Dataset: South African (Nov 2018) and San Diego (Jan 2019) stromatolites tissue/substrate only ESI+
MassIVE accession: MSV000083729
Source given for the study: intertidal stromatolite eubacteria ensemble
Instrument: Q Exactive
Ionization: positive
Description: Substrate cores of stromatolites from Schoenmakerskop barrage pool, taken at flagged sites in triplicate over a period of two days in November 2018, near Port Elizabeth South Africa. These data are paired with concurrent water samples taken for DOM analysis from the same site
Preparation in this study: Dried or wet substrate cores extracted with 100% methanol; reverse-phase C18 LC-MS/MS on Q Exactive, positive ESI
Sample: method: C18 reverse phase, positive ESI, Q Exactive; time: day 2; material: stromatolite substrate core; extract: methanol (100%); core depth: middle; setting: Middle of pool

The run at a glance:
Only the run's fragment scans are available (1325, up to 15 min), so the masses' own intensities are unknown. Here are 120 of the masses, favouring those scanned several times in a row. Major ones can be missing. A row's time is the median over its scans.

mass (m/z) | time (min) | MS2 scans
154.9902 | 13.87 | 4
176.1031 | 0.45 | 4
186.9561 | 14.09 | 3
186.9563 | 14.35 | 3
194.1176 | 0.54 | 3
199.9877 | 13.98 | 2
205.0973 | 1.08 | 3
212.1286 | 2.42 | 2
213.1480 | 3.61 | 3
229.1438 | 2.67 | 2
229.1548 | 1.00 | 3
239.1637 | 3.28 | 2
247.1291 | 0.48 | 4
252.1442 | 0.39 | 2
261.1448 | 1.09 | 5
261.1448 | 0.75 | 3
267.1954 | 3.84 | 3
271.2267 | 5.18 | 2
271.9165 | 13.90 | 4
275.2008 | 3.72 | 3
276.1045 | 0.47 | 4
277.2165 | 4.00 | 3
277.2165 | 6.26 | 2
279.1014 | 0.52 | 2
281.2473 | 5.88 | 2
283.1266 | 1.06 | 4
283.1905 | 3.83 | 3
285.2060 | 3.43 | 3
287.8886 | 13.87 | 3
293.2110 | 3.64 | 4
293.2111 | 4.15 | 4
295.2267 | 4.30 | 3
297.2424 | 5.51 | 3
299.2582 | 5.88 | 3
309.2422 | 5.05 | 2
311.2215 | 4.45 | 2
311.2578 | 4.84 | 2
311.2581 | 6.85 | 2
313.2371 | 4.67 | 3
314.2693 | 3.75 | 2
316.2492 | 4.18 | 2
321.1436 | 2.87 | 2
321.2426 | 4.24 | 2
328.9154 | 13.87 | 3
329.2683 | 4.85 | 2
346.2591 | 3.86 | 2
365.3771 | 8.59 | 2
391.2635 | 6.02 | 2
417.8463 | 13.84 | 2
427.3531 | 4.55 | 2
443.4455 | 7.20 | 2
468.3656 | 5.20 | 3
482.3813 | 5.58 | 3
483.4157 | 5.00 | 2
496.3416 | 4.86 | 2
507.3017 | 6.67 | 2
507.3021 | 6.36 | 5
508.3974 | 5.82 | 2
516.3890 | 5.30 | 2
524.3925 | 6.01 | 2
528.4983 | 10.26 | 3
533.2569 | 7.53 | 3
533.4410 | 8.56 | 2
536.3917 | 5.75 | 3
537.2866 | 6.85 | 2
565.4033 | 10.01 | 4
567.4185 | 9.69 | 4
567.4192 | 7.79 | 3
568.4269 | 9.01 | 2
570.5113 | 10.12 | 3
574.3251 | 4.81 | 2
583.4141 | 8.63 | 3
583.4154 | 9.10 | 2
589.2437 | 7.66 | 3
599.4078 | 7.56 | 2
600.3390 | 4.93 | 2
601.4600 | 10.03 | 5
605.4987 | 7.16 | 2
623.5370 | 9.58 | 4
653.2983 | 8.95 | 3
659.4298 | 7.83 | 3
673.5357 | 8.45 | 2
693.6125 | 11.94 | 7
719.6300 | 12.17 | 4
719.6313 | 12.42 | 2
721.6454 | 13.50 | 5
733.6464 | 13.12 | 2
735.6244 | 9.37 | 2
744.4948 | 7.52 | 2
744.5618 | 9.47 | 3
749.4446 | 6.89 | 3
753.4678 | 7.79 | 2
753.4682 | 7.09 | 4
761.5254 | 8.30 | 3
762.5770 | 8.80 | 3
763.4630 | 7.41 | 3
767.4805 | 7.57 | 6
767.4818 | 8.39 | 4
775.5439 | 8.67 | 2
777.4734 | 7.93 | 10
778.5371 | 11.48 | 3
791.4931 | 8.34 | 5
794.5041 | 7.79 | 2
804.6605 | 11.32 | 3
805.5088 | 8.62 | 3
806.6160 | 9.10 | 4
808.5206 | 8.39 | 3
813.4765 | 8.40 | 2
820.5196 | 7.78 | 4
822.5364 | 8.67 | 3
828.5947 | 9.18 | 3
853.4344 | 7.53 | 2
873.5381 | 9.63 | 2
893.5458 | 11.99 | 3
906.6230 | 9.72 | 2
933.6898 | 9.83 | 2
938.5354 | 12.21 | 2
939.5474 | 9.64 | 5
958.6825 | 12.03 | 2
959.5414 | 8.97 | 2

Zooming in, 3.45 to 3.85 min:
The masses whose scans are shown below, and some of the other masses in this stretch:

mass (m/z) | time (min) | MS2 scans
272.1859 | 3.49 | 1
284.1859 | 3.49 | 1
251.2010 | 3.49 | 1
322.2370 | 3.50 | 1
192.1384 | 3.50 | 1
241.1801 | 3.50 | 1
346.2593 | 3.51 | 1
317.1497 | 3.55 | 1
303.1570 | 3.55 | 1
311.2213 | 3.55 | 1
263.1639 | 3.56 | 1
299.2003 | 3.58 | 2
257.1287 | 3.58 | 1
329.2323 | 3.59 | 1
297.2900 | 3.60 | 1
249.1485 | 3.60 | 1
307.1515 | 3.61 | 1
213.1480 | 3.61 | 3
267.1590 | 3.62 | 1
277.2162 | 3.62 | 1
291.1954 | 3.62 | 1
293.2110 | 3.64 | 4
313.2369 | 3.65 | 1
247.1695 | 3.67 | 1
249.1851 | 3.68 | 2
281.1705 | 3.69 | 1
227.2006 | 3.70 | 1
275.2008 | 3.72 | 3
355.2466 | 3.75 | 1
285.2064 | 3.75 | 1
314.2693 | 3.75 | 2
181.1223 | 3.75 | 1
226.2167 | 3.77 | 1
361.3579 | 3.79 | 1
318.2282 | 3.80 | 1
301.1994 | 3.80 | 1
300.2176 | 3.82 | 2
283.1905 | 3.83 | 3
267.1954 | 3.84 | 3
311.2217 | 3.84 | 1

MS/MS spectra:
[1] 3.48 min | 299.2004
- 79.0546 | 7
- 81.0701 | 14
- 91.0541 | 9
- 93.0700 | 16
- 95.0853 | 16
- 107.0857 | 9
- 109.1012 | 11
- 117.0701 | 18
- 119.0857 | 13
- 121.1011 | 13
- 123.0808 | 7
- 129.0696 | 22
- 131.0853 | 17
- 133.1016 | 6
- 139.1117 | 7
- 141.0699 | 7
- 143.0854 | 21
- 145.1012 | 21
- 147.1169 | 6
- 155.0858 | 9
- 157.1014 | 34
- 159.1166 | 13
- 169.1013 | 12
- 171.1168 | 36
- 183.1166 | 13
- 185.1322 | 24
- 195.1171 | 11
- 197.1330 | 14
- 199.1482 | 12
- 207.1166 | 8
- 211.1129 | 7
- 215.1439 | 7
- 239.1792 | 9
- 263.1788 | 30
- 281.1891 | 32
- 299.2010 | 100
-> Ion formula C20H27O2+; adduct and structure open. (p = 1.00).
Peak assignments: 79.0546: C6H7+ | 81.0701: C6H9+ | 91.0541: C7H7+ | 93.0700: C7H9+ | 95.0853: C7H11+ | 107.0857: C8H11+ loss of C12H16O2 | 109.1012: C8H13+ loss of C12H14O2 | 117.0701: C9H9+ loss of C11H18O2 | 119.0857: C9H11+ loss of C11H16O2 | 121.1011: C9H13+ loss of C11H14O2 | 123.0808: C8H11O+ loss of C12H16O | 129.0696: C10H9+ loss of C10H18O2 | 131.0853: C10H11+ loss of C10H16O2 | 133.1016: C10H13+ loss of C10H14O2 | 139.1117: C9H15O+ loss of C11H12O | 141.0699: C11H9+ loss of C9H18O2 | 143.0854: C11H11+ loss of C9H16O2 | 145.1012: C11H13+ loss of C9H14O2 | 147.1169: C11H15+ loss of C9H12O2 | 155.0858: C12H11+ loss of C8H16O2 | 157.1014: C12H13+ loss of C8H14O2 | 159.1166: C12H15+ loss of C8H12O2 | 169.1013: C13H13+ loss of C7H14O2 | 171.1168: C13H15+ loss of C7H12O2 | 183.1166: C14H15+ loss of C6H12O2 | 185.1322: C14H17+ loss of C6H10O2 | 195.1171: C15H15+ loss of C5H12O2 | 197.1330: C15H17+ loss of C5H10O2 | 199.1482: C15H19+ loss of C5H8O2 | 215.1439: C15H19O+ loss of C5H8O | 239.1792: C18H23+ loss of C2H4O2 | 263.1788: C20H23+ loss of 2 H2O | 281.1891: C20H25O+ loss of H2O | 299.2010: C20H27O2+ (precursor)

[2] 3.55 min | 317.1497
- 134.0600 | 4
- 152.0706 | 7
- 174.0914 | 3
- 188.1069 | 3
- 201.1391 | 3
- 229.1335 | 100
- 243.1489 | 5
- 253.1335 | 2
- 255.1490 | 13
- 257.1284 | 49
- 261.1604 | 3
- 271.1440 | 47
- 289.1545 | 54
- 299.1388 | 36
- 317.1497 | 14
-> Ion C17H21N2O4+, likely [M+H]+ of C17H20N2O4; structure open. (p = 0.86).
Chance of each structure for C17H20N2O4 [M+H]+: CCC1=C(C)C(=O)NC1=Cc1[nH]c(C=O)c(CCC(=O)O)c1C (in silico), p=0.11 | CCC1=C(C)C(=Cc2[nH]c(C=O)c(CCC(=O)O)c2C)NC1=O (in silico), p=0.05 | none of these, p=0.84
Peak assignments: 152.0706: C8H10NO2+ loss of C9H11NO2 | 229.1335: C14H17N2O+ loss of C3H4O3 | 243.1489: C15H19N2O+ loss of C2H2O3 | 255.1490: C16H19N2O+ loss of CH2O3 | 257.1284: C15H17N2O2+ loss of C2H4O2 | 271.1440: C16H19N2O2+ loss of CH2O2 | 289.1545: C16H21N2O3+ loss of CO | 299.1388: C17H19N2O3+ loss of H2O | 317.1497: C17H21N2O4+ (precursor)

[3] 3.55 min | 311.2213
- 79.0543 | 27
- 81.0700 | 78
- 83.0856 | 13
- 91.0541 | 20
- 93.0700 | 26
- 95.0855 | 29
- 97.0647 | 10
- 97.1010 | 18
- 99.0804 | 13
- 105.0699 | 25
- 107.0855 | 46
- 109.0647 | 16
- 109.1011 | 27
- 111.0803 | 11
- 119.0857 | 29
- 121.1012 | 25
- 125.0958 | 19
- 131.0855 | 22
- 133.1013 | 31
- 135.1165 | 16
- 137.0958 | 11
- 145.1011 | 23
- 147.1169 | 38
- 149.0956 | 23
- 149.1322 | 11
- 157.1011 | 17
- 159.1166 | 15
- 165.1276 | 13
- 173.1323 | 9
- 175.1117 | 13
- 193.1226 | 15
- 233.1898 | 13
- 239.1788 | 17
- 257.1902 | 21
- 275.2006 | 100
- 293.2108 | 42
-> Ion formula C18H31O4+; adduct and structure open. (p = 1.00). Class: Fatty Acyls.
Peak assignments: 79.0543: C6H7+ | 81.0700: C6H9+ | 83.0856: C6H11+ | 91.0541: C7H7+ | 93.0700: C7H9+ | 95.0855: C7H11+ | 97.0647: C6H9O+ | 97.1010: C7H13+ | 99.0804: C6H11O+ | 105.0699: C8H9+ | 107.0855: C8H11+ | 109.0647: C7H9O+ | 109.1011: C8H13+ | 111.0803: C7H11O+ | 119.0857: C9H11+ loss of C9H20O4 | 121.1012: C9H13+ loss of C9H18O4 | 125.0958: C8H13O+ loss of C10H18O3 | 131.0855: C10H11+ | 133.1013: C10H13+ loss of C8H18O4 | 135.1165: C10H15+ loss of C8H16O4 | 137.0958: C9H13O+ loss of C9H18O3 | 145.1011: C11H13+ | 147.1169: C11H15+ loss of C7H16O4 | 149.0956: C10H13O+ loss of C8H18O3 | 149.1322: C11H17+ loss of C7H14O4 | 157.1011: C12H13+ | 159.1166: C12H15+ | 165.1276: C11H17O+ loss of C7H14O3 | 193.1226: C12H17O2+ loss of C6H14O2 | 233.1898: C16H25O+ loss of C2H6O3 | 239.1788: C18H23+ | 257.1902: C18H25O+ loss of 3 H2O | 275.2006: C18H27O2+ loss of 2 H2O | 293.2108: C18H29O3+ loss of H2O

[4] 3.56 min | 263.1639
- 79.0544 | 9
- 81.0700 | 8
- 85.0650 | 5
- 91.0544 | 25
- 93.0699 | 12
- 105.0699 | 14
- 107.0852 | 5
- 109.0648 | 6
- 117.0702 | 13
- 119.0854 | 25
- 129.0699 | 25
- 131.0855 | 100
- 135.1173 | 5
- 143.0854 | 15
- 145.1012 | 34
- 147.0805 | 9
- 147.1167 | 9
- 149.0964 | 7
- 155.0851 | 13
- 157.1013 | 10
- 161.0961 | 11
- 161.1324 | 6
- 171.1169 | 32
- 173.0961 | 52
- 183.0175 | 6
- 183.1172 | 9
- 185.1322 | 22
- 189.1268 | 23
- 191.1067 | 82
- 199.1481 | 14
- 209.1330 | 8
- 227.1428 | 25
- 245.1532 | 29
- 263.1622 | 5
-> Ion formula C16H23O3+; adduct and structure open. (p = 1.00).
Chance of each structure for C16H24O4 [M+H-H2O]+: CCC(=O)C=CC1CCC(O)C1CC=CCCC(=O)O, p=0.10 | none of these, p=0.90
Peak assignments: 79.0544: C6H7+ loss of C10H16O3 | 81.0700: C6H9+ loss of C10H14O3 | 85.0650: C5H9O+ loss of C11H14O2 | 91.0544: C7H7+ loss of C9H16O3 | 93.0699: C7H9+ loss of C9H14O3 | 105.0699: C8H9+ loss of C8H14O3 | 107.0852: C8H11+ loss of C8H12O3 | 109.0648: C7H9O+ loss of C9H14O2 | 117.0702: C9H9+ loss of C7H14O3 | 119.0854: C9H11+ loss of C7H12O3 | 129.0699: C10H9+ loss of C6H14O3 | 131.0855: C10H11+ loss of C6H12O3 | 135.1173: C10H15+ loss of C6H8O3 | 143.0854: C11H11+ loss of C5H12O3 | 145.1012: C11H13+ loss of C5H10O3 | 147.0805: C10H11O+ loss of C6H12O2 | 147.1167: C11H15+ loss of C5H8O3 | 149.0964: C10H13O+ loss of C6H10O2 | 157.1013: C12H13+ loss of C4H10O3 | 161.0961: C11H13O+ loss of C5H10O2 | 161.1324: C12H17+ loss of C4H6O3 | 171.1169: C13H15+ loss of C3H8O3 | 173.0961: C12H13O+ loss of C4H10O2 | 183.1172: C14H15+ | 185.1322: C14H17+ loss of C2H6O3 | 189.1268: C13H17O+ loss of C3H6O2 | 191.1067: C12H15O2+ loss of C4H8O | 199.1481: C15H19+ loss of CH2O2 + H2O | 209.1330: C16H17+ loss of 3 H2O | 227.1428: C16H19O+ loss of 2 H2O | 245.1532: C16H21O2+ loss of H2O | 263.1622: C16H23O3+ (precursor)

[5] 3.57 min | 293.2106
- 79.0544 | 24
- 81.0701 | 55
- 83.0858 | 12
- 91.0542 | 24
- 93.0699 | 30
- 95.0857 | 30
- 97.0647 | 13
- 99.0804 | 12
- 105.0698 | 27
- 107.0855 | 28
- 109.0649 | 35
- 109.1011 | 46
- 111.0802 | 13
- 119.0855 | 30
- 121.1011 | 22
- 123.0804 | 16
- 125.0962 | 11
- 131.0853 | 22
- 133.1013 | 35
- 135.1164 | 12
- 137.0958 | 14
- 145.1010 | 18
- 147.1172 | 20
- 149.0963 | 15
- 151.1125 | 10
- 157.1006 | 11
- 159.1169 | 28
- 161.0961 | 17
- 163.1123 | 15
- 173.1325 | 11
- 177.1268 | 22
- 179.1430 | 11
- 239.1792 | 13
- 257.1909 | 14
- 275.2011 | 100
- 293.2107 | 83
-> Ion formula C18H29O3+; adduct and structure open. May be an in-source fragment. (p = 1.00).
Peak assignments: 79.0544: C6H7+ | 81.0701: C6H9+ | 83.0858: C6H11+ | 91.0542: C7H7+ | 93.0699: C7H9+ | 95.0857: C7H11+ loss of C11H18O3 | 97.0647: C6H9O+ loss of C12H20O2 | 99.0804: C6H11O+ loss of C12H18O2 | 105.0698: C8H9+ loss of C10H20O3 | 107.0855: C8H11+ loss of C10H18O3 | 109.0649: C7H9O+ loss of C11H20O2 | 109.1011: C8H13+ loss of C10H16O3 | 111.0802: C7H11O+ loss of C11H18O2 | 119.0855: C9H11+ loss of C9H18O3 | 121.1011: C9H13+ loss of C9H16O3 | 123.0804: C8H11O+ loss of C10H18O2 | 125.0962: C8H13O+ loss of C10H16O2 | 131.0853: C10H11+ loss of C8H18O3 | 133.1013: C10H13+ loss of C8H16O3 | 135.1164: C10H15+ loss of C8H14O3 | 137.0958: C9H13O+ loss of C9H16O2 | 145.1010: C11H13+ loss of C7H16O3 | 147.1172: C11H15+ loss of C7H14O3 | 149.0963: C10H13O+ loss of C8H16O2 | 151.1125: C10H15O+ loss of C8H14O2 | 157.1006: C12H13+ | 159.1169: C12H15+ loss of C6H14O3 | 161.0961: C11H13O+ loss of C7H16O2 | 163.1123: C11H15O+ loss of C7H14O2 | 173.1325: C13H17+ loss of C5H12O3 | 177.1268: C12H17O+ loss of C6H12O2 | 179.1430: C12H19O+ loss of C6H10O2 | 239.1792: C18H23+ loss of 3 H2O | 257.1909: C18H25O+ loss of 2 H2O | 275.2011: C18H27O2+ loss of H2O | 293.2107: C18H29O3+ (precursor)

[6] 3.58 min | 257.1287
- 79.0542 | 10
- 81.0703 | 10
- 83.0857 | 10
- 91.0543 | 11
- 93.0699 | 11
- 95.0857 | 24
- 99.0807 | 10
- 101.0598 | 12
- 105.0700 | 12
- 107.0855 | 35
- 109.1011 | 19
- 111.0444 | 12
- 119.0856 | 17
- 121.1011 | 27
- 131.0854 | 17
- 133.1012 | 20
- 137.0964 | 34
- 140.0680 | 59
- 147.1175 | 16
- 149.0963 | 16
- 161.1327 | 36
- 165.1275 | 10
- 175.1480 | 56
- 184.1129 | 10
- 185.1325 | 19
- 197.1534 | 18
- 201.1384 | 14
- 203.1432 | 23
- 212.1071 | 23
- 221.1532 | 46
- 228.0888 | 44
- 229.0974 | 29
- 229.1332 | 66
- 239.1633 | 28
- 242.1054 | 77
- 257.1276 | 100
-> Ion formula probably C15H17N2O2+. May be an in-source fragment. (p = 0.76).
Peak assignments: 79.0542: C6H7+ loss of C9H10N2O2 | 81.0703: C6H9+ loss of C9H8N2O2 | 83.0857: C6H11+ loss of C9H6N2O2 | 91.0543: C7H7+ loss of C8H10N2O2 | 93.0699: C7H9+ loss of C8H8N2O2 | 95.0857: C7H11+ loss of C8H6N2O2 | 99.0807: C6H11O+ loss of C9H6N2O | 101.0598: C5H9O2+ loss of C10H8N2 | 105.0700: C8H9+ loss of C7H8N2O2 | 107.0855: C8H11+ loss of C7H6N2O2 | 109.1011: C8H13+ loss of C7H4N2O2 | 111.0444: C6H7O2+ loss of C9H10N2 | 119.0856: C9H11+ loss of C6H6N2O2 | 121.1011: C9H13+ loss of C6H4N2O2 | 131.0854: C10H11+ loss of C5H6N2O2 | 133.1012: C10H13+ loss of C5H4N2O2 | 137.0964: C9H13O+ loss of C6H4N2O | 147.1175: C11H15+ loss of C4H2N2O2 | 149.0963: C10H13O+ loss of C5H4N2O | 161.1327: C12H17+ loss of C3N2O2 | 184.1129: C13H14N+ loss of C2H3NO2 | 185.1325: C14H17+ loss of CN2O2 | 201.1384: C13H17N2+ loss of C2O2 | 212.1071: C14H14NO+ loss of CH3NO | 228.0888: C13H12N2O2+• | 229.0974: C13H13N2O2+ loss of C2H4 | 229.1332: C14H17N2O+ loss of CO | 242.1054: C14H14N2O2+• | 257.1276: C15H17N2O2+ (precursor)

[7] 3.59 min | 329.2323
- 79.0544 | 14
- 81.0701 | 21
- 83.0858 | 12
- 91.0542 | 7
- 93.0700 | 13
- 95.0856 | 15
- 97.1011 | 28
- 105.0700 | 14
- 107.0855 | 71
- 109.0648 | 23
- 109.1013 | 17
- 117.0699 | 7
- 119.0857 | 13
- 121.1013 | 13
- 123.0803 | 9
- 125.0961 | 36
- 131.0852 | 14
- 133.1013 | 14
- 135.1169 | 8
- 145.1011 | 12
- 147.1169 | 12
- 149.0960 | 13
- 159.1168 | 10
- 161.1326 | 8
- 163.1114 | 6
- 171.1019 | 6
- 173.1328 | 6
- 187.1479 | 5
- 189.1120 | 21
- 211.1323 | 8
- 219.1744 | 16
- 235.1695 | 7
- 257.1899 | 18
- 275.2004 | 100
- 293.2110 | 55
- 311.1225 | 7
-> Tentatively the lipid FA 18:2;O3 (C18H32O5, [M+H]+). (p = 0.55).
Peak assignments: 79.0544: C6H7+ | 81.0701: C6H9+ | 83.0858: C6H11+ | 91.0542: C7H7+ | 93.0700: C7H9+ | 95.0856: C7H11+ | 97.1011: C7H13+ | 105.0700: C8H9+ | 107.0855: C8H11+ | 109.0648: C7H9O+ | 109.1013: C8H13+ | 117.0699: C9H9+ | 119.0857: C9H11+ | 121.1013: C9H13+ | 123.0803: C8H11O+ | 125.0961: C8H13O+ | 131.0852: C10H11+ | 133.1013: C10H13+ | 135.1169: C10H15+ loss of C8H18O5 | 145.1011: C11H13+ | 147.1169: C11H15+ | 149.0960: C10H13O+ | 159.1168: C12H15+ | 161.1326: C12H17+ | 163.1114: C11H15O+ | 171.1019: C9H15O3+ loss of C9H18O2 | 173.1328: C13H17+ | 189.1120: C9H17O4+ loss of C9H16O | 211.1323: C12H19O3+ loss of C6H14O2 | 219.1744: C15H23O+ | 235.1695: C15H23O2+ | 257.1899: C18H25O+ | 275.2004: C18H27O2+ loss of 3 H2O | 293.2110: C18H29O3+ loss of 2 H2O

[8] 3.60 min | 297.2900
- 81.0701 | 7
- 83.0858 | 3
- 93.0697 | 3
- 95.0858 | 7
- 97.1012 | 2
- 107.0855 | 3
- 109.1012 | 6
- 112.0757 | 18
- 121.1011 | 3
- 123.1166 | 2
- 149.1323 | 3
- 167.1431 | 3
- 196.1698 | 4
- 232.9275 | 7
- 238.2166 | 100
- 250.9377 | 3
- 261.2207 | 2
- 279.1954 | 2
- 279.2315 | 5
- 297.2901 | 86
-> Ion formula C18H37N2O+; adduct and structure open. (p = 0.99).
Peak assignments: 81.0701: C6H9+ | 95.0858: C7H11+ | 109.1012: C8H13+ loss of C10H24N2O | 112.0757: C6H10NO+ loss of C12H27N | 196.1698: C12H22NO+ loss of C6H15N | 238.2166: C15H28NO+ loss of C3H9N | 297.2901: C18H37N2O+ (precursor)

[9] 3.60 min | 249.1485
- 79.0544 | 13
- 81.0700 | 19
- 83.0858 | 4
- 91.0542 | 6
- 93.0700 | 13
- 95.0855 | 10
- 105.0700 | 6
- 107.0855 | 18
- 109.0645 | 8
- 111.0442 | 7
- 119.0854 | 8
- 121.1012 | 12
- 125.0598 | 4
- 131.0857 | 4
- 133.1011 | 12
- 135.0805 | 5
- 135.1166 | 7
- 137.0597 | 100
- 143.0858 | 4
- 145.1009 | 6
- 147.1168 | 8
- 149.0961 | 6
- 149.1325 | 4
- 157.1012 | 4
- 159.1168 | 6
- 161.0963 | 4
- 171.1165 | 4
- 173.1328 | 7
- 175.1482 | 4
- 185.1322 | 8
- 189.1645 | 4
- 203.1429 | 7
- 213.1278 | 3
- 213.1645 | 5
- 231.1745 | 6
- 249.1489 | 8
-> Ion formula C15H21O3+; adduct and structure open. (p = 1.00).
Peak assignments: 79.0544: C6H7+ loss of C9H14O3 | 81.0700: C6H9+ loss of C9H12O3 | 83.0858: C6H11+ loss of C9H10O3 | 91.0542: C7H7+ loss of C8H14O3 | 93.0700: C7H9+ loss of C8H12O3 | 95.0855: C7H11+ loss of C8H10O3 | 105.0700: C8H9+ loss of C7H12O3 | 107.0855: C8H11+ loss of C7H10O3 | 109.0645: C7H9O+ loss of C8H12O2 | 111.0442: C6H7O2+ loss of C9H14O | 119.0854: C9H11+ loss of C6H10O3 | 121.1012: C9H13+ loss of C6H8O3 | 125.0598: C7H9O2+ loss of C8H12O | 131.0857: C10H11+ loss of C5H10O3 | 133.1011: C10H13+ loss of C5H8O3 | 135.0805: C9H11O+ loss of C6H10O2 | 135.1166: C10H15+ loss of C5H6O3 | 137.0597: C8H9O2+ loss of C7H12O | 143.0858: C11H11+ loss of C4H10O3 | 145.1009: C11H13+ loss of C4H8O3 | 147.1168: C11H15+ loss of C4H6O3 | 149.0961: C10H13O+ loss of C5H8O2 | 157.1012: C12H13+ loss of C3H8O3 | 159.1168: C12H15+ loss of C3H6O3 | 161.0963: C11H13O+ loss of C4H8O2 | 173.1328: C13H17+ loss of C2H4O3 | 175.1482: C13H19+ loss of C2H2O3 | 185.1322: C14H17+ loss of CH2O2 + H2O | 203.1429: C14H19O+ loss of CH2O2 | 249.1489: C15H21O3+ (precursor)

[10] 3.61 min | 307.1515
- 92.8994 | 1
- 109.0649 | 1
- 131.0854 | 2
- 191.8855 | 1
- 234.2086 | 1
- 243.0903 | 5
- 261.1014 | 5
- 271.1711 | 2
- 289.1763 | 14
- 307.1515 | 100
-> Low-mass fragments fit 131.0854 C10H11+, 109.0649 C7H9O+.

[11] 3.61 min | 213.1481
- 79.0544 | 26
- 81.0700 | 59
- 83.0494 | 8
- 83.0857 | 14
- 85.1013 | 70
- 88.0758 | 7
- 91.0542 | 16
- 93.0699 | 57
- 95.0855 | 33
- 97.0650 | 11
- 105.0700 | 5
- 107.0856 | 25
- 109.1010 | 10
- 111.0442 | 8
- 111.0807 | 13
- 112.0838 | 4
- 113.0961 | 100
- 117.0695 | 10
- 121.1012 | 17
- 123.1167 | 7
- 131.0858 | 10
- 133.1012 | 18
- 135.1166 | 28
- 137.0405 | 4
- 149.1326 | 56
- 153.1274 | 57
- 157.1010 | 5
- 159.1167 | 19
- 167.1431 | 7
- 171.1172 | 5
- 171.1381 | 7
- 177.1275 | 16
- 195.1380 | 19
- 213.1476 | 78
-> Ion formula C12H21O3+; adduct and structure open. (p = 0.99).
Peak assignments: 79.0544: C6H7+ loss of C6H14O3 | 81.0700: C6H9+ loss of C6H12O3 | 83.0494: C5H7O+ loss of C7H14O2 | 83.0857: C6H11+ loss of C6H10O3 | 85.1013: C6H13+ loss of C6H8O3 | 91.0542: C7H7+ | 93.0699: C7H9+ loss of C5H12O3 | 95.0855: C7H11+ loss of C5H10O3 | 97.0650: C6H9O+ loss of C6H12O2 | 105.0700: C8H9+ | 107.0856: C8H11+ loss of C4H10O3 | 109.1010: C8H13+ loss of C4H8O3 | 111.0442: C6H7O2+ loss of C6H14O | 111.0807: C7H11O+ loss of C5H10O2 | 113.0961: C7H13O+ loss of C5H8O2 | 117.0695: C9H9+ | 121.1012: C9H13+ loss of C3H8O3 | 123.1167: C9H15+ loss of C3H6O3 | 131.0858: C10H11+ | 133.1012: C10H13+ | 135.1166: C10H15+ loss of C2H6O3 | 149.1326: C11H17+ loss of CH2O2 + H2O | 153.1274: C10H17O+ loss of C2H4O2 | 159.1167: C12H15+ loss of 3 H2O | 167.1431: C11H19O+ loss of CH2O2 | 171.1381: C10H19O2+ loss of C2H2O | 177.1275: C12H17O+ loss of 2 H2O | 195.1380: C12H19O2+ loss of H2O | 213.1476: C12H21O3+ (precursor)

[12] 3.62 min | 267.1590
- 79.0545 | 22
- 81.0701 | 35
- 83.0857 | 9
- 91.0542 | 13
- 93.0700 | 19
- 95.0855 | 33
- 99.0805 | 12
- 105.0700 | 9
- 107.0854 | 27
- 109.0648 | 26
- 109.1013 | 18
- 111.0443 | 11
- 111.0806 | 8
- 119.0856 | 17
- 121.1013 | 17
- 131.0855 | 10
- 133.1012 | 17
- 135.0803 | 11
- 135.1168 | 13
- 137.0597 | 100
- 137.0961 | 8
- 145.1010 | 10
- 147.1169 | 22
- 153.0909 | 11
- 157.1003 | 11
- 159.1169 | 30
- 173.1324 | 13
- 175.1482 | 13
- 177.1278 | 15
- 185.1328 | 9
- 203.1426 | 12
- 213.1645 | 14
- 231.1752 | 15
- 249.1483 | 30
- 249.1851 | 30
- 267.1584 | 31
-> Ion formula C15H23O4+; adduct and structure open. (p = 0.99).
Peak assignments: 79.0545: C6H7+ loss of C9H16O4 | 81.0701: C6H9+ loss of C9H14O4 | 83.0857: C6H11+ loss of C9H12O4 | 91.0542: C7H7+ loss of C8H16O4 | 93.0700: C7H9+ loss of C8H14O4 | 95.0855: C7H11+ loss of C8H12O4 | 99.0805: C6H11O+ loss of C9H12O3 | 105.0700: C8H9+ loss of C7H14O4 | 107.0854: C8H11+ loss of C7H12O4 | 109.0648: C7H9O+ loss of C8H14O3 | 109.1013: C8H13+ loss of C7H10O4 | 111.0443: C6H7O2+ loss of C9H16O2 | 111.0806: C7H11O+ loss of C8H12O3 | 119.0856: C9H11+ loss of C6H12O4 | 121.1013: C9H13+ loss of C6H10O4 | 131.0855: C10H11+ loss of C5H12O4 | 133.1012: C10H13+ loss of C5H10O4 | 135.0803: C9H11O+ loss of C6H12O3 | 135.1168: C10H15+ loss of C5H8O4 | 137.0597: C8H9O2+ loss of C7H14O2 | 137.0961: C9H13O+ loss of C6H10O3 | 145.1010: C11H13+ loss of C4H10O4 | 147.1169: C11H15+ loss of C4H8O4 | 153.0909: C9H13O2+ loss of C6H10O2 | 157.1003: C12H13+ | 159.1169: C12H15+ loss of C3H8O4 | 173.1324: C13H17+ loss of C2H6O4 | 175.1482: C13H19+ loss of C2H4O4 | 177.1278: C12H17O+ loss of C3H6O3 | 185.1328: C14H17+ | 203.1426: C14H19O+ loss of CH2O2 + H2O | 249.1483: C15H21O3+ loss of H2O | 267.1584: C15H23O4+ (precursor)

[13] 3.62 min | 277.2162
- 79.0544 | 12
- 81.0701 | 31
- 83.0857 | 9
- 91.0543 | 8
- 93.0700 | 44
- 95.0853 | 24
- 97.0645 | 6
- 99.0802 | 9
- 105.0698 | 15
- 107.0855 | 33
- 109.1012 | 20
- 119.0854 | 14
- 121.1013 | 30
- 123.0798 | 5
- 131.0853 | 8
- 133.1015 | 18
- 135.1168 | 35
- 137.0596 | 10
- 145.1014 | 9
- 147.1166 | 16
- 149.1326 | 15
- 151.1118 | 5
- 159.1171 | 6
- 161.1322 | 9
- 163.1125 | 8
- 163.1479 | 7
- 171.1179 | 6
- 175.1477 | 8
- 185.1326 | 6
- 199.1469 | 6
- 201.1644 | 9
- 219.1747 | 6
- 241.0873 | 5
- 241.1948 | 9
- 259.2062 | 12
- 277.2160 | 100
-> Ion formula C18H29O2+; adduct and structure open. (p = 1.00).
Peak assignments: 79.0544: C6H7+ loss of C12H22O2 | 81.0701: C6H9+ loss of C12H20O2 | 83.0857: C6H11+ loss of C12H18O2 | 91.0543: C7H7+ loss of C11H22O2 | 93.0700: C7H9+ loss of C11H20O2 | 95.0853: C7H11+ loss of C11H18O2 | 97.0645: C6H9O+ loss of C12H20O | 99.0802: C6H11O+ loss of C12H18O | 105.0698: C8H9+ loss of C10H20O2 | 107.0855: C8H11+ loss of C10H18O2 | 109.1012: C8H13+ loss of C10H16O2 | 119.0854: C9H11+ loss of C9H18O2 | 121.1013: C9H13+ loss of C9H16O2 | 123.0798: C8H11O+ loss of C10H18O | 131.0853: C10H11+ loss of C8H18O2 | 133.1015: C10H13+ loss of C8H16O2 | 135.1168: C10H15+ loss of C8H14O2 | 137.0596: C8H9O2+ loss of C10H20 | 145.1014: C11H13+ loss of C7H16O2 | 147.1166: C11H15+ loss of C7H14O2 | 149.1326: C11H17+ loss of C7H12O2 | 151.1118: C10H15O+ loss of C8H14O | 159.1171: C12H15+ loss of C6H14O2 | 161.1322: C12H17+ loss of C6H12O2 | 163.1125: C11H15O+ loss of C7H14O | 163.1479: C12H19+ loss of C6H10O2 | 175.1477: C13H19+ loss of C5H10O2 | 201.1644: C15H21+ loss of C3H8O2 | 219.1747: C15H23O+ loss of C3H6O | 241.1948: C18H25+ loss of 2 H2O | 259.2062: C18H27O+ loss of H2O | 277.2160: C18H29O2+ (precursor)

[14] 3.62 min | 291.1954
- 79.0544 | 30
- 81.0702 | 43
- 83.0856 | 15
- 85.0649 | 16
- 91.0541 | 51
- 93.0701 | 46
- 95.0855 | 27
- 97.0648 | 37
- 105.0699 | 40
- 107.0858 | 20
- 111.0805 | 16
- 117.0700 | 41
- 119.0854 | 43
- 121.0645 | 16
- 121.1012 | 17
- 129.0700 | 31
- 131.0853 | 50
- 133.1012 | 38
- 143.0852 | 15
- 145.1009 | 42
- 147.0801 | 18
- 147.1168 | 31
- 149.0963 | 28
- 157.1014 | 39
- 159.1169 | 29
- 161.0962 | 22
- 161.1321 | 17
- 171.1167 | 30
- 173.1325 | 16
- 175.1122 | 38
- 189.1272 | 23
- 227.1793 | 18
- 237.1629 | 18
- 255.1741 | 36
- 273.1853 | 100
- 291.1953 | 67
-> Ion formula C18H27O3+; adduct and structure open. (p = 1.00).
Peak assignments: 79.0544: C6H7+ | 81.0702: C6H9+ | 83.0856: C6H11+ | 85.0649: C5H9O+ | 91.0541: C7H7+ | 93.0701: C7H9+ loss of C11H18O3 | 95.0855: C7H11+ loss of C11H16O3 | 97.0648: C6H9O+ loss of C12H18O2 | 105.0699: C8H9+ loss of C10H18O3 | 107.0858: C8H11+ loss of C10H16O3 | 111.0805: C7H11O+ loss of C11H16O2 | 117.0700: C9H9+ loss of C9H18O3 | 119.0854: C9H11+ loss of C9H16O3 | 121.0645: C8H9O+ loss of C10H18O2 | 121.1012: C9H13+ loss of C9H14O3 | 129.0700: C10H9+ loss of C8H18O3 | 131.0853: C10H11+ loss of C8H16O3 | 133.1012: C10H13+ loss of C8H14O3 | 143.0852: C11H11+ loss of C7H16O3 | 145.1009: C11H13+ loss of C7H14O3 | 147.0801: C10H11O+ loss of C8H16O2 | 147.1168: C11H15+ loss of C7H12O3 | 149.0963: C10H13O+ loss of C8H14O2 | 157.1014: C12H13+ loss of C6H14O3 | 159.1169: C12H15+ loss of C6H12O3 | 161.0962: C11H13O+ loss of C7H14O2 | 161.1321: C12H17+ loss of C6H10O3 | 171.1167: C13H15+ loss of C5H12O3 | 173.1325: C13H17+ loss of C5H10O3 | 175.1122: C12H15O+ loss of C6H12O2 | 189.1272: C13H17O+ loss of C5H10O2 | 227.1793: C17H23+ loss of CH2O2 + H2O | 237.1629: C18H21+ loss of 3 H2O | 255.1741: C18H23O+ loss of 2 H2O | 273.1853: C18H25O2+ loss of H2O | 291.1953: C18H27O3+ (precursor)

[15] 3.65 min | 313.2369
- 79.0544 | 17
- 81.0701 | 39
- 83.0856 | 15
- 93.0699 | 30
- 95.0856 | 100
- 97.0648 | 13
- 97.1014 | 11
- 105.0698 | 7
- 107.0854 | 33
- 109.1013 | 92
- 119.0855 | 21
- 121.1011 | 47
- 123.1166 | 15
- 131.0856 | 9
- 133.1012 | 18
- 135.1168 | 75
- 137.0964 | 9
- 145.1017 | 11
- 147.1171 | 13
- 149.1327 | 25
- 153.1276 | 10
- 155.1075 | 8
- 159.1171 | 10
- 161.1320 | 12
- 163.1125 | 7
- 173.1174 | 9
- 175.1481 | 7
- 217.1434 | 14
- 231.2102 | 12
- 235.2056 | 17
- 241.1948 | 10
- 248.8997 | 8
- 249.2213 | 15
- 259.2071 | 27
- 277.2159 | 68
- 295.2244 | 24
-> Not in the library, but it fragments like 8-hydroxy-8-(3-octyloxiran-2-yl)octanoic acid (CCCCCCCCC1OC1C(O)CCCCCCC(=O)O) offset by -2.0157 = -H2. That gives C18H32O4 ([M+H]+). Likely change: two fewer hydrogens (one more ring or double bond). The scaffold is a hypothesis.
Peak assignments: 79.0544: C6H7+ | 81.0701: C6H9+ | 83.0856: C6H11+ | 93.0699: C7H9+ | 95.0856: C7H11+ | 97.0648: C6H9O+ | 97.1014: C7H13+ | 105.0698: C8H9+ | 107.0854: C8H11+ | 109.1013: C8H13+ | 119.0855: C9H11+ | 121.1011: C9H13+ loss of C9H20O4 | 123.1166: C9H15+ loss of C9H18O4 | 131.0856: C10H11+ | 133.1012: C10H13+ | 135.1168: C10H15+ loss of C8H18O4 | 137.0964: C9H13O+ loss of C9H20O3 | 145.1017: C11H13+ | 147.1171: C11H15+ | 149.1327: C11H17+ loss of C7H16O4 | 153.1276: C10H17O+ loss of C8H16O3 | 159.1171: C12H15+ | 161.1320: C12H17+ | 163.1125: C11H15O+ | 231.2102: C17H27+ | 241.1948: C18H25+ | 249.2213: C17H29O+ loss of CH2O2 + H2O | 277.2159: C18H29O2+ loss of 2 H2O

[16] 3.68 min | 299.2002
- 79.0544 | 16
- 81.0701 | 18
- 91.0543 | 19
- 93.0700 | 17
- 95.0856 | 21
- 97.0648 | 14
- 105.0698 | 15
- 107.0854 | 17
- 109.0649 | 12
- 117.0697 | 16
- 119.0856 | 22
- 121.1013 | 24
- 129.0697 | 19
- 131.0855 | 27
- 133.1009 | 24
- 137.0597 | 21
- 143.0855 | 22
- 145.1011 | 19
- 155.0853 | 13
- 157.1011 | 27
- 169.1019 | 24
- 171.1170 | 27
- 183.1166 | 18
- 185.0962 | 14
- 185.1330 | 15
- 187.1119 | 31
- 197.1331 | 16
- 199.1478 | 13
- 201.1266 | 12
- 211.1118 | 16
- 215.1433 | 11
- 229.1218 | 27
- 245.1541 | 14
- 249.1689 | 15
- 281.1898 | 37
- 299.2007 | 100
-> Ion formula C20H27O2+; adduct and structure open. (p = 1.00).
Peak assignments: 79.0544: C6H7+ | 81.0701: C6H9+ | 91.0543: C7H7+ | 93.0700: C7H9+ | 95.0856: C7H11+ | 97.0648: C6H9O+ | 105.0698: C8H9+ loss of C12H18O2 | 107.0854: C8H11+ loss of C12H16O2 | 109.0649: C7H9O+ loss of C13H18O | 117.0697: C9H9+ loss of C11H18O2 | 119.0856: C9H11+ loss of C11H16O2 | 121.1013: C9H13+ loss of C11H14O2 | 129.0697: C10H9+ loss of C10H18O2 | 131.0855: C10H11+ loss of C10H16O2 | 133.1009: C10H13+ loss of C10H14O2 | 137.0597: C8H9O2+ loss of C12H18 | 143.0855: C11H11+ loss of C9H16O2 | 145.1011: C11H13+ loss of C9H14O2 | 155.0853: C12H11+ loss of C8H16O2 | 157.1011: C12H13+ loss of C8H14O2 | 169.1019: C13H13+ loss of C7H14O2 | 171.1170: C13H15+ loss of C7H12O2 | 183.1166: C14H15+ loss of C6H12O2 | 185.0962: C13H13O+ loss of C7H14O | 185.1330: C14H17+ loss of C6H10O2 | 187.1119: C13H15O+ loss of C7H12O | 197.1331: C15H17+ loss of C5H10O2 | 199.1478: C15H19+ loss of C5H8O2 | 201.1266: C14H17O+ loss of C6H10O | 211.1118: C15H15O+ loss of C5H12O | 215.1433: C15H19O+ loss of C5H8O | 229.1218: C15H17O2+ loss of C5H10 | 245.1541: C16H21O2+ loss of C4H6 | 281.1898: C20H25O+ loss of H2O | 299.2007: C20H27O2+ (precursor)

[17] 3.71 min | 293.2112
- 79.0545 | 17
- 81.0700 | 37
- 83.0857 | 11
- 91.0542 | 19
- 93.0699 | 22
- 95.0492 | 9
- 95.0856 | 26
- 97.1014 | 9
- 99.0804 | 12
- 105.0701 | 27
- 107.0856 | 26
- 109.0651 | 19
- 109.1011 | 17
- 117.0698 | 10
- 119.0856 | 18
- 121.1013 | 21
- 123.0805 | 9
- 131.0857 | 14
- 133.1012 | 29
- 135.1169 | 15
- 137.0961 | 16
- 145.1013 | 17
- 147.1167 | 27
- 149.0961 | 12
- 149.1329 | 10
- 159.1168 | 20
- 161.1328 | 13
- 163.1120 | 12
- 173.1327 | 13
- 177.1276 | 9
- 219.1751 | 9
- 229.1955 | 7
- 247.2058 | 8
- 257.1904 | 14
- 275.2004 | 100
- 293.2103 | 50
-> Elutes with scan 7, and the two masses fit one molecule, C18H32O5, as [M+H]+ there and [M+H-2H2O]+ here. So this ion is probably C18H29O3+.
Chance of each structure for C18H28O3 [M+H]+: 10-OPDA, CCC=CCC1C=CC(=O)C1CCCCCCCC(=O)O, p=0.10 | 8-[3-oxo-2-[(E)-pent-2-enyl]cyclopenten-1-yl]octanoic acid, CCC=CCC1=C(CCCCCCCC(=O)O)CCC1=O, p=0.10 | none of these, p=0.80
Peak assignments: 79.0545: C6H7+ | 81.0700: C6H9+ | 83.0857: C6H11+ | 91.0542: C7H7+ | 93.0699: C7H9+ | 95.0492: C6H7O+ loss of C12H22O2 | 95.0856: C7H11+ loss of C11H18O3 | 97.1014: C7H13+ loss of C11H16O3 | 99.0804: C6H11O+ loss of C12H18O2 | 105.0701: C8H9+ loss of C10H20O3 | 107.0856: C8H11+ loss of C10H18O3 | 109.0651: C7H9O+ loss of C11H20O2 | 109.1011: C8H13+ loss of C10H16O3 | 117.0698: C9H9+ loss of C9H20O3 | 119.0856: C9H11+ loss of C9H18O3 | 121.1013: C9H13+ loss of C9H16O3 | 123.0805: C8H11O+ loss of C10H18O2 | 131.0857: C10H11+ loss of C8H18O3 | 133.1012: C10H13+ loss of C8H16O3 | 135.1169: C10H15+ loss of C8H14O3 | 137.0961: C9H13O+ loss of C9H16O2 | 145.1013: C11H13+ loss of C7H16O3 | 147.1167: C11H15+ loss of C7H14O3 | 149.0961: C10H13O+ loss of C8H16O2 | 149.1329: C11H17+ loss of C7H12O3 | 159.1168: C12H15+ loss of C6H14O3 | 161.1328: C12H17+ loss of C6H12O3 | 163.1120: C11H15O+ loss of C7H14O2 | 173.1327: C13H17+ loss of C5H12O3 | 177.1276: C12H17O+ loss of C6H12O2 | 219.1751: C15H23O+ loss of C3H6O2 | 229.1955: C17H25+ loss of CH2O2 + H2O | 247.2058: C17H27O+ loss of CH2O2 | 257.1904: C18H25O+ loss of 2 H2O | 275.2004: C18H27O2+ loss of H2O | 293.2103: C18H29O3+ (precursor)

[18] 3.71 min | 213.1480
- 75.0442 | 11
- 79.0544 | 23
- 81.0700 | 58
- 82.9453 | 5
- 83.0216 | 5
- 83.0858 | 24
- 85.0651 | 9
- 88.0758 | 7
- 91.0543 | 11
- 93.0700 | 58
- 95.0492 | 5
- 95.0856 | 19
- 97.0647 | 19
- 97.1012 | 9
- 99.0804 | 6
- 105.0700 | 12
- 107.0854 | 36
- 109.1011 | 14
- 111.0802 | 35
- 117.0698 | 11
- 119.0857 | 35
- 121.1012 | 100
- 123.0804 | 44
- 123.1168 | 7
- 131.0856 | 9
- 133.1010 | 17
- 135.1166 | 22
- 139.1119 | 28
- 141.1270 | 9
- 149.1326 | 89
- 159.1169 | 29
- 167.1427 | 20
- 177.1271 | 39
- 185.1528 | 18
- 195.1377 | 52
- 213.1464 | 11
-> Ion formula C12H21O3+; adduct and structure open. (p = 1.00).
Peak assignments: 75.0442: C3H7O2+ loss of C9H14O | 79.0544: C6H7+ loss of C6H14O3 | 81.0700: C6H9+ loss of C6H12O3 | 83.0858: C6H11+ loss of C6H10O3 | 85.0651: C5H9O+ loss of C7H12O2 | 91.0543: C7H7+ | 93.0700: C7H9+ loss of C5H12O3 | 95.0492: C6H7O+ loss of C6H14O2 | 95.0856: C7H11+ loss of C5H10O3 | 97.0647: C6H9O+ loss of C6H12O2 | 97.1012: C7H13+ loss of C5H8O3 | 99.0804: C6H11O+ loss of C6H10O2 | 105.0700: C8H9+ | 107.0854: C8H11+ loss of C4H10O3 | 109.1011: C8H13+ loss of C4H8O3 | 111.0802: C7H11O+ loss of C5H10O2 | 117.0698: C9H9+ | 119.0857: C9H11+ | 121.1012: C9H13+ loss of C3H8O3 | 123.0804: C8H11O+ loss of C4H10O2 | 123.1168: C9H15+ loss of C3H6O3 | 131.0856: C10H11+ | 133.1010: C10H13+ | 135.1166: C10H15+ loss of C2H6O3 | 139.1119: C9H15O+ loss of C3H6O2 | 141.1270: C9H17O+ loss of C3H4O2 | 149.1326: C11H17+ loss of CH2O2 + H2O | 159.1169: C12H15+ loss of 3 H2O | 167.1427: C11H19O+ loss of CH2O2 | 177.1271: C12H17O+ loss of 2 H2O | 185.1528: C11H21O2+ loss of CO | 195.1377: C12H19O2+ loss of H2O | 213.1464: C12H21O3+ (precursor)

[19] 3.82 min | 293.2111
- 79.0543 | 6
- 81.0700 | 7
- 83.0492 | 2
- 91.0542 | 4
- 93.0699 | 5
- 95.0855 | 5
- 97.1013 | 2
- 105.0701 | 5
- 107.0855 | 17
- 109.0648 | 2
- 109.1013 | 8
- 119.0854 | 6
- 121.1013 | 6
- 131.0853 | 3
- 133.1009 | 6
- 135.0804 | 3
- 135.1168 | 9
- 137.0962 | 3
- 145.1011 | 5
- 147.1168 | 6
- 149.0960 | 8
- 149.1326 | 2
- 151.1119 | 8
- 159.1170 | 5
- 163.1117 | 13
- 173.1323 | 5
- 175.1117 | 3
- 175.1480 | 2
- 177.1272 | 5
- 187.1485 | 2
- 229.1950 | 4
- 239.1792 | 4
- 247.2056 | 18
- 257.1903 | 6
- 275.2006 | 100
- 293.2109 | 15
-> This mass peaks at the same time as that of scan 7, and together they fit one molecule, C18H32O5, as [M+H]+ there and [M+H-2H2O]+ here. That would make the ion C18H29O3+.
Peak assignments: 79.0543: C6H7+ | 81.0700: C6H9+ | 93.0699: C7H9+ | 95.0855: C7H11+ loss of C11H18O3 | 105.0701: C8H9+ loss of C10H20O3 | 107.0855: C8H11+ loss of C10H18O3 | 109.1013: C8H13+ loss of C10H16O3 | 119.0854: C9H11+ loss of C9H18O3 | 121.1013: C9H13+ loss of C9H16O3 | 133.1009: C10H13+ loss of C8H16O3 | 135.1168: C10H15+ loss of C8H14O3 | 145.1011: C11H13+ loss of C7H16O3 | 147.1168: C11H15+ loss of C7H14O3 | 149.0960: C10H13O+ loss of C8H16O2 | 151.1119: C10H15O+ loss of C8H14O2 | 159.1170: C12H15+ loss of C6H14O3 | 163.1117: C11H15O+ loss of C7H14O2 | 173.1323: C13H17+ loss of C5H12O3 | 177.1272: C12H17O+ loss of C6H12O2 | 229.1950: C17H25+ loss of CH2O2 + H2O | 247.2056: C17H27O+ loss of CH2O2 | 257.1903: C18H25O+ loss of 2 H2O | 275.2006: C18H27O2+ loss of H2O | 293.2109: C18H29O3+ (precursor)

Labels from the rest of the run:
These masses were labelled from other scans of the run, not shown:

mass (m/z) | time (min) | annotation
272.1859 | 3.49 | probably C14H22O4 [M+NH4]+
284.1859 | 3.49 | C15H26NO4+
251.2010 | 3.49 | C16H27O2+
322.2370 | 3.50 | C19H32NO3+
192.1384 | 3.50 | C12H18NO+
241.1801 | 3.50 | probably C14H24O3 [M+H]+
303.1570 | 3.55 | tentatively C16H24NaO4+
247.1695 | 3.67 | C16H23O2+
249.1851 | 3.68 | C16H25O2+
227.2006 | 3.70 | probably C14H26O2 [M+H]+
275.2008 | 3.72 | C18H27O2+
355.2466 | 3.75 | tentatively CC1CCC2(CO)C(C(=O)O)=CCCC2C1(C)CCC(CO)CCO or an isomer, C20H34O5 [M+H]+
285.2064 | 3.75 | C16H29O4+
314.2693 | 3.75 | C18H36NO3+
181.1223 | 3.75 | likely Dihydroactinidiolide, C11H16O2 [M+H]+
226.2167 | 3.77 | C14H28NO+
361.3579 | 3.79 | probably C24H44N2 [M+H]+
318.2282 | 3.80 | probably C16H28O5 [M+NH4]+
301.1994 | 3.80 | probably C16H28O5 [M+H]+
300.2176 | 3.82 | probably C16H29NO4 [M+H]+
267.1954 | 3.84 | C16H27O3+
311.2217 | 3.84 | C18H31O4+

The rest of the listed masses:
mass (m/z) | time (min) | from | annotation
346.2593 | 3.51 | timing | probably [M+NH4]+ of the molecule that gives 329.2323 (tentatively FA 18:2;O3)
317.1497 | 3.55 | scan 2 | probably C17H20N2O4 [M+H]+
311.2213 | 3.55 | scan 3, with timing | probably [M+H-H2O]+ of the molecule that gives 329.2323 (tentatively FA 18:2;O3)
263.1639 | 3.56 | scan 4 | C16H23O3+
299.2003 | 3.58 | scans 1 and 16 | C20H27O2+
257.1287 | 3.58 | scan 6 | tentatively C15H17N2O2+
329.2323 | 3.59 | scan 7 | tentatively FA 18:2;O3, C18H32O5 [M+H]+
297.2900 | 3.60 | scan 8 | C18H37N2O+
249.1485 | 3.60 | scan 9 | C15H21O3+
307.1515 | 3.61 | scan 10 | no label
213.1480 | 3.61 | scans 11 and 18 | C12H21O3+
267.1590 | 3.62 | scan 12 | C15H23O4+
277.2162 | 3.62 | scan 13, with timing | probably [M+H-2H2O]+ of the molecule that gives 313.2369 (C18H32O4)
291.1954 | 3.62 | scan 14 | C18H27O3+
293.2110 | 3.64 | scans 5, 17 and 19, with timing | probably [M+H-2H2O]+ of the molecule that gives 329.2323 (tentatively FA 18:2;O3)
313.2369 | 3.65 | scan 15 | probably C18H32O4 [M+H]+
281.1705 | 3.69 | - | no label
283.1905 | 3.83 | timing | probably [M+H-H2O]+ of the molecule that gives 318.2282 (C16H28O5)

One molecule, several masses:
- At 3.59 min, 4 masses probably come from one molecule, tentatively FA 18:2;O3 (C18H32O5): 329.2323 [M+H]+, 346.2593 [M+NH4]+, 311.2213 [M+H-H2O]+ and 293.2110 [M+H-2H2O]+.
- At 3.65 min, 2 masses probably come from one molecule, C18H32O4: 313.2369 [M+H]+ and 277.2162 [M+H-2H2O]+.
- At 3.80 min, 2 masses probably come from one molecule, C16H28O5: 318.2282 [M+NH4]+ and 283.1905 [M+H-H2O]+.